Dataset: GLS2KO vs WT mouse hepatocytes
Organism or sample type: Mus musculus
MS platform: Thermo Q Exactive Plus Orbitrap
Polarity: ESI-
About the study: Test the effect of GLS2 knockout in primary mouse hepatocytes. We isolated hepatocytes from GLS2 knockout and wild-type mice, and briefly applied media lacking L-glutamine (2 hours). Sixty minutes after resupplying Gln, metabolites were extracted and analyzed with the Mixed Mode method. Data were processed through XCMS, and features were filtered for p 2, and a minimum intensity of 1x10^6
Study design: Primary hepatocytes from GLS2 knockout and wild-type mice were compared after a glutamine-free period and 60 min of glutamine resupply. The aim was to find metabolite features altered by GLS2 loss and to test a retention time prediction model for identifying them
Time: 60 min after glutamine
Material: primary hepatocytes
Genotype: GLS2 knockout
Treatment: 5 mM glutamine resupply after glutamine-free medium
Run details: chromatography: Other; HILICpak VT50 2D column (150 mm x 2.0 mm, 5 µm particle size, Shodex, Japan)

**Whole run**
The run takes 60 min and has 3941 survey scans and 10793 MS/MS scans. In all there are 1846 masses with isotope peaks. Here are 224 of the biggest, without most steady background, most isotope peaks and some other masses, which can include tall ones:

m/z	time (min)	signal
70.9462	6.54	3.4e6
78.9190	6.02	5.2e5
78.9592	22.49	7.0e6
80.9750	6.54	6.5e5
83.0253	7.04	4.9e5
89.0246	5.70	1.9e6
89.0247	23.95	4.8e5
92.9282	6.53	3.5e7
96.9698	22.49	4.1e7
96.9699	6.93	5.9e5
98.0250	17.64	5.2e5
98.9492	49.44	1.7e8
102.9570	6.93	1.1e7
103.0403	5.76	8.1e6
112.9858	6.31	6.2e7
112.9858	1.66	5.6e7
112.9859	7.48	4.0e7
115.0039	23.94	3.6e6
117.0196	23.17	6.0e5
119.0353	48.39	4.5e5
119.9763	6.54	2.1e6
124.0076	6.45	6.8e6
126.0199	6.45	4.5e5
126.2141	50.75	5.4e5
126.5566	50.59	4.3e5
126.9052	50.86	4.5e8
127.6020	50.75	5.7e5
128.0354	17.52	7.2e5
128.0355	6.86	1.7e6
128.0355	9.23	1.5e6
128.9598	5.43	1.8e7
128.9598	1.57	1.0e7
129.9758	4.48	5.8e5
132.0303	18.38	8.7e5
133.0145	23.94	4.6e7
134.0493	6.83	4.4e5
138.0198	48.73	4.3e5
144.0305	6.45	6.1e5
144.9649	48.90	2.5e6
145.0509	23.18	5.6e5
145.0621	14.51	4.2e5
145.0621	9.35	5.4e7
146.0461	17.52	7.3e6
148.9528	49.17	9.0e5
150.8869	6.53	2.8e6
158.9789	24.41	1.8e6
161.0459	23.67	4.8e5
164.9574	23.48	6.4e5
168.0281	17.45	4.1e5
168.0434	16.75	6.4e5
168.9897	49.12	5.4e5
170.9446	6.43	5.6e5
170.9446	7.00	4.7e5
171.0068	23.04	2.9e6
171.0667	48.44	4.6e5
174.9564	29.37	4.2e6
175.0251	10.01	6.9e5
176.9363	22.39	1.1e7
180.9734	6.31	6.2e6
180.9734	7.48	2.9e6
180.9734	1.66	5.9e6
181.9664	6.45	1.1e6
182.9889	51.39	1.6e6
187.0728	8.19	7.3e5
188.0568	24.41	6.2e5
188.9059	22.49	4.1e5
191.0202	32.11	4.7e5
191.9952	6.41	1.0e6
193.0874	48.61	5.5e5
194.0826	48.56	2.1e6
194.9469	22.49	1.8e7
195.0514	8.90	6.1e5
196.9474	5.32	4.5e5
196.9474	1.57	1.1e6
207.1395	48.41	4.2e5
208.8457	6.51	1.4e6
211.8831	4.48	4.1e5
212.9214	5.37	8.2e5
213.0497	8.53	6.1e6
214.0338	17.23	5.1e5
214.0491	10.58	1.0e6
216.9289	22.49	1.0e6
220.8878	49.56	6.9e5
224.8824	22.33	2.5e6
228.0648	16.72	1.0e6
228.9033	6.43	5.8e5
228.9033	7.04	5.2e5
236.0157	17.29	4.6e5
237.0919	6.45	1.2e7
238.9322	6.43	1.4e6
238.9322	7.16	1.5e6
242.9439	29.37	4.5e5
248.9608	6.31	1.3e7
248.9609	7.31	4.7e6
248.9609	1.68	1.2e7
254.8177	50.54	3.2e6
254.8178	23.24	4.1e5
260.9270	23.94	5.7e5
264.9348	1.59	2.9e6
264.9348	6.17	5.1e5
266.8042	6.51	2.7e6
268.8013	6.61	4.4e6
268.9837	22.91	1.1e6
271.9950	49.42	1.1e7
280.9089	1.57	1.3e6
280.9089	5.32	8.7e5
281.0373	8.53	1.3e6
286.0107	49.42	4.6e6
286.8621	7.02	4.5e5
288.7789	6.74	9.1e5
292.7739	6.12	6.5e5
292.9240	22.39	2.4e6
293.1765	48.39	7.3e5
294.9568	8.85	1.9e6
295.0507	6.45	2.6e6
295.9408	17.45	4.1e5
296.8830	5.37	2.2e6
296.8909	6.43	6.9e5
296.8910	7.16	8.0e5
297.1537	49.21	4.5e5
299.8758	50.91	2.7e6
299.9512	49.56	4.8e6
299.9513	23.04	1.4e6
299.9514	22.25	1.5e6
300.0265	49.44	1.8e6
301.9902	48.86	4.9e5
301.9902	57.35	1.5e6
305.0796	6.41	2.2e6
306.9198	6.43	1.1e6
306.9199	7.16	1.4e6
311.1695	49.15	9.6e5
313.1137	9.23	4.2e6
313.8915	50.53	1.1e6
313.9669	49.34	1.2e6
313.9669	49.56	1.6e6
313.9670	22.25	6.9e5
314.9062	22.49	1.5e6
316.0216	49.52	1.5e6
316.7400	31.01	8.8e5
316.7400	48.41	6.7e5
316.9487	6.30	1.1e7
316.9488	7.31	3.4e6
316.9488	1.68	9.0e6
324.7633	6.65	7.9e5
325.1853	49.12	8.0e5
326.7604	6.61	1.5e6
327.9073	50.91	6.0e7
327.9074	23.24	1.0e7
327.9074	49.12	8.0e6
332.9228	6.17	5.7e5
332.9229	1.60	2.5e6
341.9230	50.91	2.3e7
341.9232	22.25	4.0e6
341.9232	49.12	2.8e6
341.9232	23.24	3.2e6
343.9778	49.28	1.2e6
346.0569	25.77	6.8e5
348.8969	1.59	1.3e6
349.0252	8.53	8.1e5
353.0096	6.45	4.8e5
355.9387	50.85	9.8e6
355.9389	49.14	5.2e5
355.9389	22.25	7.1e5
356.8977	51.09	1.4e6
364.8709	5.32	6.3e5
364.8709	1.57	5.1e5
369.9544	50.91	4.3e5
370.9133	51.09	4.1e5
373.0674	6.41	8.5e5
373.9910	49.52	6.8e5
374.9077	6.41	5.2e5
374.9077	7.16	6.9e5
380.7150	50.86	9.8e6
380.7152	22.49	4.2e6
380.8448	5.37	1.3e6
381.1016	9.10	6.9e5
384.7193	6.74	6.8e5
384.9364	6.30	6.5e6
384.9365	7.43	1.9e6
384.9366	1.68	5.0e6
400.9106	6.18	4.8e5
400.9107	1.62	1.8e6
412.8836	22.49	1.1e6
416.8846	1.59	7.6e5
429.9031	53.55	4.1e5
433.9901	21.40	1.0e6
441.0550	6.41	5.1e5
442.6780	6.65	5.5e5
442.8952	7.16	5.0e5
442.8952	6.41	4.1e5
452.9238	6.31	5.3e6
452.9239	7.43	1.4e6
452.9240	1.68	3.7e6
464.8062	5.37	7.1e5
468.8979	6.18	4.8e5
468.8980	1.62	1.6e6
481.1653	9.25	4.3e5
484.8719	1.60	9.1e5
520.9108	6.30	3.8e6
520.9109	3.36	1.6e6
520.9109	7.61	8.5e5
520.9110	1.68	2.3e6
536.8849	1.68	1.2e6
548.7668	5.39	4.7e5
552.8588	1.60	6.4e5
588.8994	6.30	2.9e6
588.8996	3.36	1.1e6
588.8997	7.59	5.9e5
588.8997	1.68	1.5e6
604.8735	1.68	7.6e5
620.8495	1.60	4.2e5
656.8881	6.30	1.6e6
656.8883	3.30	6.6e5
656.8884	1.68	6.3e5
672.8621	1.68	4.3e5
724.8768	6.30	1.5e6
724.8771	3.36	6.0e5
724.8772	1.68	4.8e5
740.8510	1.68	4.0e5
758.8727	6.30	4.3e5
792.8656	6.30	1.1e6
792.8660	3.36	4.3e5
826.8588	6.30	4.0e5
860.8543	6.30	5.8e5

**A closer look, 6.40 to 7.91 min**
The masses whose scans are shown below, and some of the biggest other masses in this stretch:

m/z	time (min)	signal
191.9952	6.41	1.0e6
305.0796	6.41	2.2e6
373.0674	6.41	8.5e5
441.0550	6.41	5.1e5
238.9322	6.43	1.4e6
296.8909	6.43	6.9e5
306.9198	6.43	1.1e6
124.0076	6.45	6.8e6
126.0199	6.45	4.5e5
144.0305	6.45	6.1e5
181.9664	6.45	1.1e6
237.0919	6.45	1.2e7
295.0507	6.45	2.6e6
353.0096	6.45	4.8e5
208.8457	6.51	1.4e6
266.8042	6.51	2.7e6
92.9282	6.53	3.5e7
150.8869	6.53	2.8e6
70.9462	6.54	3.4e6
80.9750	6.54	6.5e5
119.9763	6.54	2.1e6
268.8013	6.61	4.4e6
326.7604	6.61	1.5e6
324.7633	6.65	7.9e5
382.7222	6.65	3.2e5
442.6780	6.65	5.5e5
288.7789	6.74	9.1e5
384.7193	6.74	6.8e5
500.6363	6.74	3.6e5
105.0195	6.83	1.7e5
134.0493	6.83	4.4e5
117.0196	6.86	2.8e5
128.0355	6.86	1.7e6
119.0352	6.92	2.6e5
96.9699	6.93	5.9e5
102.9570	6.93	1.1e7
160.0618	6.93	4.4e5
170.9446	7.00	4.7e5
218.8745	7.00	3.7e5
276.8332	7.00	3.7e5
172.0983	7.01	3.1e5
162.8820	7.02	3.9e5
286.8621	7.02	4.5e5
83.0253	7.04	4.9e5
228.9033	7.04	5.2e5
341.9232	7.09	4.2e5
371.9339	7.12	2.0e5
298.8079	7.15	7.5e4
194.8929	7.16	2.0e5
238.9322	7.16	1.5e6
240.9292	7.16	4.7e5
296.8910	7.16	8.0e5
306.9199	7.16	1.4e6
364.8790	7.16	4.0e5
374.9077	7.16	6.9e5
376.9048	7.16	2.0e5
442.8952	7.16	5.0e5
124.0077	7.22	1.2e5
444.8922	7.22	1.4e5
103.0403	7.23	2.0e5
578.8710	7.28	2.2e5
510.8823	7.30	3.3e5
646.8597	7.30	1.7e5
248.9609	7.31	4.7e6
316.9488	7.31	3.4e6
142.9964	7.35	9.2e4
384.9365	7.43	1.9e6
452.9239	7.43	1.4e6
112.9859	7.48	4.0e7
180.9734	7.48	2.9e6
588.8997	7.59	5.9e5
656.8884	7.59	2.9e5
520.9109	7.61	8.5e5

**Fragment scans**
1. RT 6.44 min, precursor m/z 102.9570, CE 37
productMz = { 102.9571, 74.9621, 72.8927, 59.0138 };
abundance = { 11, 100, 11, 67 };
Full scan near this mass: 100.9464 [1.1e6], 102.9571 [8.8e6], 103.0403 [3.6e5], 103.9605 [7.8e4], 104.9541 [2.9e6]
Reads as inorganic or metal-containing ion.

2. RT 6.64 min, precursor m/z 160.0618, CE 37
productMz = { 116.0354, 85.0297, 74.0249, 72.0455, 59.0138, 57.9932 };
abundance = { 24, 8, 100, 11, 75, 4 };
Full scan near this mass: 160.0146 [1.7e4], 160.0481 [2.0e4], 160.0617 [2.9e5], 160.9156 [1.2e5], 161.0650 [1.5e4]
C6H10NO4-; most likely C6H11NO4 as [M-H]-. No structure assigned.
Candidates for C6H11NO4 [M-H]-, with the chance of each: N-acetyl-threonine, CC(=O)NC(C(=O)O)C(C)O, p=0.23; 4-[acetyl(hydroxy)amino]butanoic acid, CC(=O)N(O)CCCC(=O)O, p=0.09; O-acetyl-threonine, CC(=O)OC(C)C(N)C(=O)O, p=0.06; O-Acetyl-L-homoserine, CC(=O)OCCC(N)C(=O)O, p=0.05; none of these, p=0.57
Peak formulas, by exact mass: 116.0354 C4H6NO3- (loss of C2H4O); 85.0297 C4H5O2- (loss of C2H5NO2); 74.0249 C2H4NO2- (loss of C4H6O2); 72.0455 C3H6NO- (loss of C3H4O3); 59.0138 C2H3O2-; 57.9932 CNO2-

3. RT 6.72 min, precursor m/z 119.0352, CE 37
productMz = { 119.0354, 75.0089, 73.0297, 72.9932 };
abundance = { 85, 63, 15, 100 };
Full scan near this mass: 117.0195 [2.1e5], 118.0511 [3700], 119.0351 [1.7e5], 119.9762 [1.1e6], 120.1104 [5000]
Ion formula C4H7O4-; adduct and structure open. Likely class: Organooxygen compounds.
Peak formulas, by exact mass: 119.0354 C4H7O4- (precursor); 75.0089 C2H3O3- (loss of C2H4O); 73.0297 C3H5O2- (loss of CH2O2); 72.9932 C2HO3- (loss of C2H6O)

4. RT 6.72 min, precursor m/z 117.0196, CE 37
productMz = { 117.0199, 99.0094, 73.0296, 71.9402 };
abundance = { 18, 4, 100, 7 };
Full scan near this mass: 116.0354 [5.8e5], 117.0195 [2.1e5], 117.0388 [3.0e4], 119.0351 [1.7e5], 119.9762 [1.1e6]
C4H5O4-; most likely C4H6O4 as [M-H]-. No structure assigned.
Candidates for C4H6O4 [M-H]-, with the chance of each: Succinic acid, O=C(O)CCC(=O)O, p=0.49; 3-Methoxy-3-oxopropanoic acid, COC(=O)CC(=O)O, p=0.04; CC(O)C(=O)C(=O)O, p=0.03; none of these, p=0.44
Peak formulas, by exact mass: 117.0199 C4H5O4- (precursor); 99.0094 C4H3O3- (loss of H2O); 73.0296 C3H5O2- (loss of CO2)

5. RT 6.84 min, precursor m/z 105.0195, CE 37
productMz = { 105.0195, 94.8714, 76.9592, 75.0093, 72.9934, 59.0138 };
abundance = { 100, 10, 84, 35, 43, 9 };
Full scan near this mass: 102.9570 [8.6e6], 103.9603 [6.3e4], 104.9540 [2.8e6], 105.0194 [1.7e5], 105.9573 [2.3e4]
Ion formula C3H5O4-; adduct and structure open. The spectrum may be mixed.

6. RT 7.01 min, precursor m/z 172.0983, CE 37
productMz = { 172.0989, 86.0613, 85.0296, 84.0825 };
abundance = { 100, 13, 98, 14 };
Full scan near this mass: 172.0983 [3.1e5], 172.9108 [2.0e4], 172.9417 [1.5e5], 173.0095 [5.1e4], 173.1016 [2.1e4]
C8H14NO3-; most likely C8H15NO3 as [M-H]-. No structure assigned.
Candidates for C8H15NO3 [M-H]-, with the chance of each: CC(C)(C(=O)O)N1CCOCC1, p=0.33; none of these, p=0.67
Peak formulas, by exact mass: 172.0989 C8H14NO3- (precursor); 86.0613 C4H8NO- (loss of C4H6O2); 85.0296 C4H5O2- (loss of C4H9NO); 84.0825 C5H10N- (loss of C3H4O3)

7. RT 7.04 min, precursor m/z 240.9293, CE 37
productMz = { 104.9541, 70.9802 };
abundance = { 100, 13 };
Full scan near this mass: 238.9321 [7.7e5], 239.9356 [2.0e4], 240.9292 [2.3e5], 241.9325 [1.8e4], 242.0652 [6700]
Reads as inorganic or metal-containing ion.

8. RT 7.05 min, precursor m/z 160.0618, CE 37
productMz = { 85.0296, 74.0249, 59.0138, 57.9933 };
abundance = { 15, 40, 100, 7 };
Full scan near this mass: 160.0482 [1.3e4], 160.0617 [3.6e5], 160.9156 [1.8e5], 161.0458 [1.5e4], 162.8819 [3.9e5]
C6H10NO4-; most likely C6H11NO4 as [M-H]-. No structure assigned.
Candidates for C6H11NO4 [M-H]-, with the chance of each: 4-[acetyl(hydroxy)amino]butanoic acid, CC(=O)N(O)CCCC(=O)O, p=0.26; none of these, p=0.74
Peak formulas, by exact mass: 85.0296 C4H5O2- (loss of C2H5NO2); 74.0249 C2H4NO2- (loss of C4H6O2); 59.0138 C2H3O2-; 57.9933 CNO2-

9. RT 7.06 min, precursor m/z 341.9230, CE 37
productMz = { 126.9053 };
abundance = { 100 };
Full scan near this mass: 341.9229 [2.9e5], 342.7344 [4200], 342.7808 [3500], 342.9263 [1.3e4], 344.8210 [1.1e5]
Reads as inorganic or metal-containing ion.

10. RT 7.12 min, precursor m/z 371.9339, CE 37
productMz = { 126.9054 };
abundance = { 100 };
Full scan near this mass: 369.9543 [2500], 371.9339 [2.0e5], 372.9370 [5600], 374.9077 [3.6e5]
Reads as inorganic or metal-containing ion.

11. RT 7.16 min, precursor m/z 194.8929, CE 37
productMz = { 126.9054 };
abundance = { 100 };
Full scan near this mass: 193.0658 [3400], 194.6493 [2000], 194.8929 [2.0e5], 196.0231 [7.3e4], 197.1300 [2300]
Reads as inorganic or metal-containing ion.

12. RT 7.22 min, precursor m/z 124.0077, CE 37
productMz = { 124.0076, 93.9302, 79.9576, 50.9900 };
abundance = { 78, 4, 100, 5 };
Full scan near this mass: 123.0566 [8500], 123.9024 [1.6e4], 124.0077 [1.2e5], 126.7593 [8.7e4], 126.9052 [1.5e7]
[M-H]- of C2H7NO3S; best candidate, uncertain: Taurine, NCCS(=O)(=O)O.
Candidates for C2H7NO3S [M-H]-, with the chance of each: Taurine, NCCS(=O)(=O)O, p=0.60; dimethylsulfamic acid, CN(C)S(=O)(=O)O, p=0.04; ethylsulfamic acid, CCNS(=O)(=O)O, p=0.03; none of these, p=0.33

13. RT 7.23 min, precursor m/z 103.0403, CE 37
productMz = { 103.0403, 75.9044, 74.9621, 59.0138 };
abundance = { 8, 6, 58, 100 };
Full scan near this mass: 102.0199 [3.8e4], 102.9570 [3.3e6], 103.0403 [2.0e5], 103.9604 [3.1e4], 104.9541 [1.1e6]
Ion formula C4H7O3-; adduct and structure open.
Peak formulas, by exact mass: 103.0403 C4H7O3- (precursor); 59.0138 C2H3O2- (loss of C2H4O)

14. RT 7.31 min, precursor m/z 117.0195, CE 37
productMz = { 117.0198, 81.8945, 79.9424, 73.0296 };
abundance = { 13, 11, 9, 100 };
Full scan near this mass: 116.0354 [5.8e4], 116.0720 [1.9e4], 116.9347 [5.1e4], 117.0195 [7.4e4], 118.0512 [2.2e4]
C4H5O4-; most likely C4H6O4 as [M-H]-. No structure assigned.
Candidates for C4H6O4 [M-H]-, with the chance of each: Succinic acid, O=C(O)CCC(=O)O, p=0.42; CC(O)C(=O)C(=O)O, p=0.05; Methylmalonic acid, CC(C(=O)O)C(=O)O, p=0.05; none of these, p=0.48
Peak formulas, by exact mass: 117.0198 C4H5O4- (precursor); 73.0296 C3H5O2- (loss of CO2)

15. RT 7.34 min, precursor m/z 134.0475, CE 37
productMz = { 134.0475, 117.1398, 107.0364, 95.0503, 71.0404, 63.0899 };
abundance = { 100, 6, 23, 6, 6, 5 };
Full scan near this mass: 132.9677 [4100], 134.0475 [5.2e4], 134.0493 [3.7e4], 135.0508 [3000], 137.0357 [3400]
C5H4N5-; most likely C5H5N5 as [M-H]-. No structure assigned.

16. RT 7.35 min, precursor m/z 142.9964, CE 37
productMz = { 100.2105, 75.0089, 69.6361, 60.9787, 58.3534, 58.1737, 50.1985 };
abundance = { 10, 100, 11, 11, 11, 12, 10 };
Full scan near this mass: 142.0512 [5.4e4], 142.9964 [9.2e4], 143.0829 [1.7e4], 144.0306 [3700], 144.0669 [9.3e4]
Ion formula probably C3H4NaO5-. This ion alone may not settle the call.
Peak formulas, by exact mass: 75.0089 C2H3O3- (loss of CHNaO2)

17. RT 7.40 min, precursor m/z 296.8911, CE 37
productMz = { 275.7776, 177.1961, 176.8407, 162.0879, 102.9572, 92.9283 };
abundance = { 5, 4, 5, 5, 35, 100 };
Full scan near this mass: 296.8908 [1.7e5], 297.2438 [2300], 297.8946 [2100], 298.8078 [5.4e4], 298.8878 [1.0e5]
Reads as inorganic or metal-containing ion.

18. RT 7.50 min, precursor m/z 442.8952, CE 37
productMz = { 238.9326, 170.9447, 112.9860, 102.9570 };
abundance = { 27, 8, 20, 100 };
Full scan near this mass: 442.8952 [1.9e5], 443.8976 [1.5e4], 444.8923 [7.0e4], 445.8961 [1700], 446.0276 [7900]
Reads as inorganic or metal-containing ion.

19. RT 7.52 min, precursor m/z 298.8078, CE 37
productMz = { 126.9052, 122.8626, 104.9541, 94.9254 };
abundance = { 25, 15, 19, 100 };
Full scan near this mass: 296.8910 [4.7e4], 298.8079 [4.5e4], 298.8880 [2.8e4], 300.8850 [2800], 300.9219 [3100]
Reads as inorganic or metal-containing ion.

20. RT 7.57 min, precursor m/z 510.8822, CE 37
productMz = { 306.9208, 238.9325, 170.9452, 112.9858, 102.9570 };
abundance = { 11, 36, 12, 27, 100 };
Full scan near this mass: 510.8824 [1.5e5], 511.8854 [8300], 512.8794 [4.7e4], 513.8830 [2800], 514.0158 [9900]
Reads as inorganic or metal-containing ion.

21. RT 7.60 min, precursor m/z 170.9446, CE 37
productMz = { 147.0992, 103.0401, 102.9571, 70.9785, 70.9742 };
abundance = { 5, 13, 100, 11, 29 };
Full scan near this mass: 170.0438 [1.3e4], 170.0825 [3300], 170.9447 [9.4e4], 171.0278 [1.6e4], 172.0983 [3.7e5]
Reads as inorganic or metal-containing ion.

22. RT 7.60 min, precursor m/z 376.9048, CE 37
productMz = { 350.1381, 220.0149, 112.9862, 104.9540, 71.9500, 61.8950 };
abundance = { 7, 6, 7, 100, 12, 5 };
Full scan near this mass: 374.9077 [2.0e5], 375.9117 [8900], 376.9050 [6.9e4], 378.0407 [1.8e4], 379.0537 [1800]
Reads as inorganic or metal-containing ion.

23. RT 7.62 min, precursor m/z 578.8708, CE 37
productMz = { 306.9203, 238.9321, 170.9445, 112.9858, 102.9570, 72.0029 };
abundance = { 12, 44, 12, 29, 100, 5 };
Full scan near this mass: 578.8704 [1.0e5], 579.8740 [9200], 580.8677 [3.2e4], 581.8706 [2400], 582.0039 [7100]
Reads as inorganic or metal-containing ion.

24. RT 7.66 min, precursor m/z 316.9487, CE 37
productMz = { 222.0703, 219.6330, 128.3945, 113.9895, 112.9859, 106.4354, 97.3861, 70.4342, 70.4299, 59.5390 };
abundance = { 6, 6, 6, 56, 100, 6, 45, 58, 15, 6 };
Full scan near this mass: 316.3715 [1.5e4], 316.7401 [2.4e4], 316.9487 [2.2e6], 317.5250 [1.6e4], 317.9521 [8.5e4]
Reads as inorganic or metal-containing ion. This scan alone may not settle the call.

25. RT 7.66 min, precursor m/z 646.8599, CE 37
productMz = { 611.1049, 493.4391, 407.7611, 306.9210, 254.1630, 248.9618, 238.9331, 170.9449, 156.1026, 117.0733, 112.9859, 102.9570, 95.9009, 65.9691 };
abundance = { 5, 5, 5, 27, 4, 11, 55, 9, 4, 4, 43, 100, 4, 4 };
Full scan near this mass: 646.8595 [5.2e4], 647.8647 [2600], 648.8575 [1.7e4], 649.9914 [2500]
Reads as inorganic or metal-containing ion.

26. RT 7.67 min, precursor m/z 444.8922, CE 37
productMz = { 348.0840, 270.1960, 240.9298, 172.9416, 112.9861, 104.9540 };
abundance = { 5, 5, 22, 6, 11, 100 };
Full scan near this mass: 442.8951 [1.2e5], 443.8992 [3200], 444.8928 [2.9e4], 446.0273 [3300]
Reads as inorganic or metal-containing ion.

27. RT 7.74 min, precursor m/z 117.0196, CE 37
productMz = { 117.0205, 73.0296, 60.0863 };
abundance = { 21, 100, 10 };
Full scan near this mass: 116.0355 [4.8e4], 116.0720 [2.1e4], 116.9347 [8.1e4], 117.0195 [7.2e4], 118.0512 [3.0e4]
C4H5O4-; most likely C4H6O4 as [M-H]-. No structure assigned. This scan alone may not settle the call. The spectrum may be mixed.
Candidates for C4H6O4 [M-H]-, with the chance of each: Succinic acid, O=C(O)CCC(=O)O, p=0.37; Methylmalonic acid, CC(C(=O)O)C(=O)O, p=0.05; none of these, p=0.58
Peak formulas, by exact mass: 117.0205 C4H5O4- (precursor); 73.0296 C3H5O2- (loss of CO2)

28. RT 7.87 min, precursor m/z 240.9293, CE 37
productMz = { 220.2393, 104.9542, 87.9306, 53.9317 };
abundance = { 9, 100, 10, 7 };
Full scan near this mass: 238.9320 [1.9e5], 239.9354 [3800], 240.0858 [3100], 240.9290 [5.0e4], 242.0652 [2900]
Reads as inorganic or metal-containing ion.

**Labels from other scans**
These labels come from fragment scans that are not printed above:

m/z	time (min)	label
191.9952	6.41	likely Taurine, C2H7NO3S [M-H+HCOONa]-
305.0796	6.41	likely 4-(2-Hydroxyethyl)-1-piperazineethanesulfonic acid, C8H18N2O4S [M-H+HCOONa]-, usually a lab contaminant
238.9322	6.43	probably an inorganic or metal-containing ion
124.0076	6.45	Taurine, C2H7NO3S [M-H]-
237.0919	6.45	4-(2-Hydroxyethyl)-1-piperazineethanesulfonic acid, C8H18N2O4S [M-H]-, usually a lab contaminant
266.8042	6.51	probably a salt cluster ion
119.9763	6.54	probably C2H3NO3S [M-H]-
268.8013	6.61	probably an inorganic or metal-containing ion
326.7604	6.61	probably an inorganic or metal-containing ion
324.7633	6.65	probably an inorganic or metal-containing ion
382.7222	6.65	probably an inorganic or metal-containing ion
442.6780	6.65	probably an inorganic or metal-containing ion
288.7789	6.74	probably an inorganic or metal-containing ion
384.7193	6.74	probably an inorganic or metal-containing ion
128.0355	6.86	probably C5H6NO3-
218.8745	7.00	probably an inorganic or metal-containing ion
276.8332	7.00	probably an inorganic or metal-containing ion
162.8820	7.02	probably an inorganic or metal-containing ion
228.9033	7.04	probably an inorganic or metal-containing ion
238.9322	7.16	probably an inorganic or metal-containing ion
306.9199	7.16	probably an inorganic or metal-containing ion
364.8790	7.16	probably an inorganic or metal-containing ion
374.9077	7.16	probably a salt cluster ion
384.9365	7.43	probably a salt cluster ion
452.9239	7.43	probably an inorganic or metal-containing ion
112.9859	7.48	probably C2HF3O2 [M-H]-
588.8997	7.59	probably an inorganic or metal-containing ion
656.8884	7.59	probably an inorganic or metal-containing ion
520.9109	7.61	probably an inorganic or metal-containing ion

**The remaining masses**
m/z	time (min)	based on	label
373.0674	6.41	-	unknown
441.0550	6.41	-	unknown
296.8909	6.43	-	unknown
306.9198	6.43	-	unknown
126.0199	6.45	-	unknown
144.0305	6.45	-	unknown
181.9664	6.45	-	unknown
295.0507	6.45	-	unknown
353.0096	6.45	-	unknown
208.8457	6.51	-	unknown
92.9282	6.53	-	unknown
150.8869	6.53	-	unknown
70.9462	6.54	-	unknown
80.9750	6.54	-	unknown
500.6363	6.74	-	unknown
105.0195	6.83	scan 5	probably C3H5O4- (the spectrum may be mixed)
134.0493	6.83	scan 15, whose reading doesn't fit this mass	unknown
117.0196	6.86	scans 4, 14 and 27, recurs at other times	probably C4H6O4 [M-H]- (perhaps background, or a peak's tail)
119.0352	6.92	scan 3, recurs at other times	C4H7O4- (perhaps background, or a peak's tail)
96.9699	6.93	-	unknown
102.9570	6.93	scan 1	probably an inorganic or metal-containing ion
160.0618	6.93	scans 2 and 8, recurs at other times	probably C6H11NO4 [M-H]- (perhaps background, or a peak's tail)
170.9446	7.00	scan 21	probably an inorganic or metal-containing ion
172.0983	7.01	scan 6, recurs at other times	probably C8H15NO3 [M-H]- (perhaps background, or a peak's tail)
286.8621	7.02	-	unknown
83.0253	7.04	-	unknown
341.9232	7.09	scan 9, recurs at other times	probably an inorganic or metal-containing ion (perhaps background, or a peak's tail)
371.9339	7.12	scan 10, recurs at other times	probably an inorganic or metal-containing ion (perhaps background, or a peak's tail)
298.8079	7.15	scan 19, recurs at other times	probably an inorganic or metal-containing ion (perhaps background, or a peak's tail)
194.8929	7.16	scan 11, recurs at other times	probably an inorganic or metal-containing ion (perhaps background, or a peak's tail)
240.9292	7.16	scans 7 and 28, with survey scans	probably an isotope peak of 238.9322
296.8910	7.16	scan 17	probably an inorganic or metal-containing ion
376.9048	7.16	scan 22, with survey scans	probably an isotope peak of 374.9077
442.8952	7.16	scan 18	probably an inorganic or metal-containing ion
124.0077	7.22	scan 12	tentatively Taurine, C2H7NO3S [M-H]-
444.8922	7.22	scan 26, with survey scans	probably an isotope peak of 442.8952
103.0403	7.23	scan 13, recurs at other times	C4H7O3- (perhaps background, or a peak's tail)
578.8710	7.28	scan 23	probably an inorganic or metal-containing ion
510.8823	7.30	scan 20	probably an inorganic or metal-containing ion
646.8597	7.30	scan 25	probably an inorganic or metal-containing ion
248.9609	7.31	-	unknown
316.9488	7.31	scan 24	probably an inorganic or metal-containing ion
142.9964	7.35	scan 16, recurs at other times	tentatively C3H4NaO5- (perhaps background, or a peak's tail)
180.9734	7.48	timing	probably [M-H+HCOONa]- of the molecule that gives 112.9859 (C2HF3O2)

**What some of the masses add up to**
- At 7.48 min, 2 masses probably come from one molecule, C2HF3O2: 112.9859 [M-H]- and 180.9734 [M-H+HCOONa]-.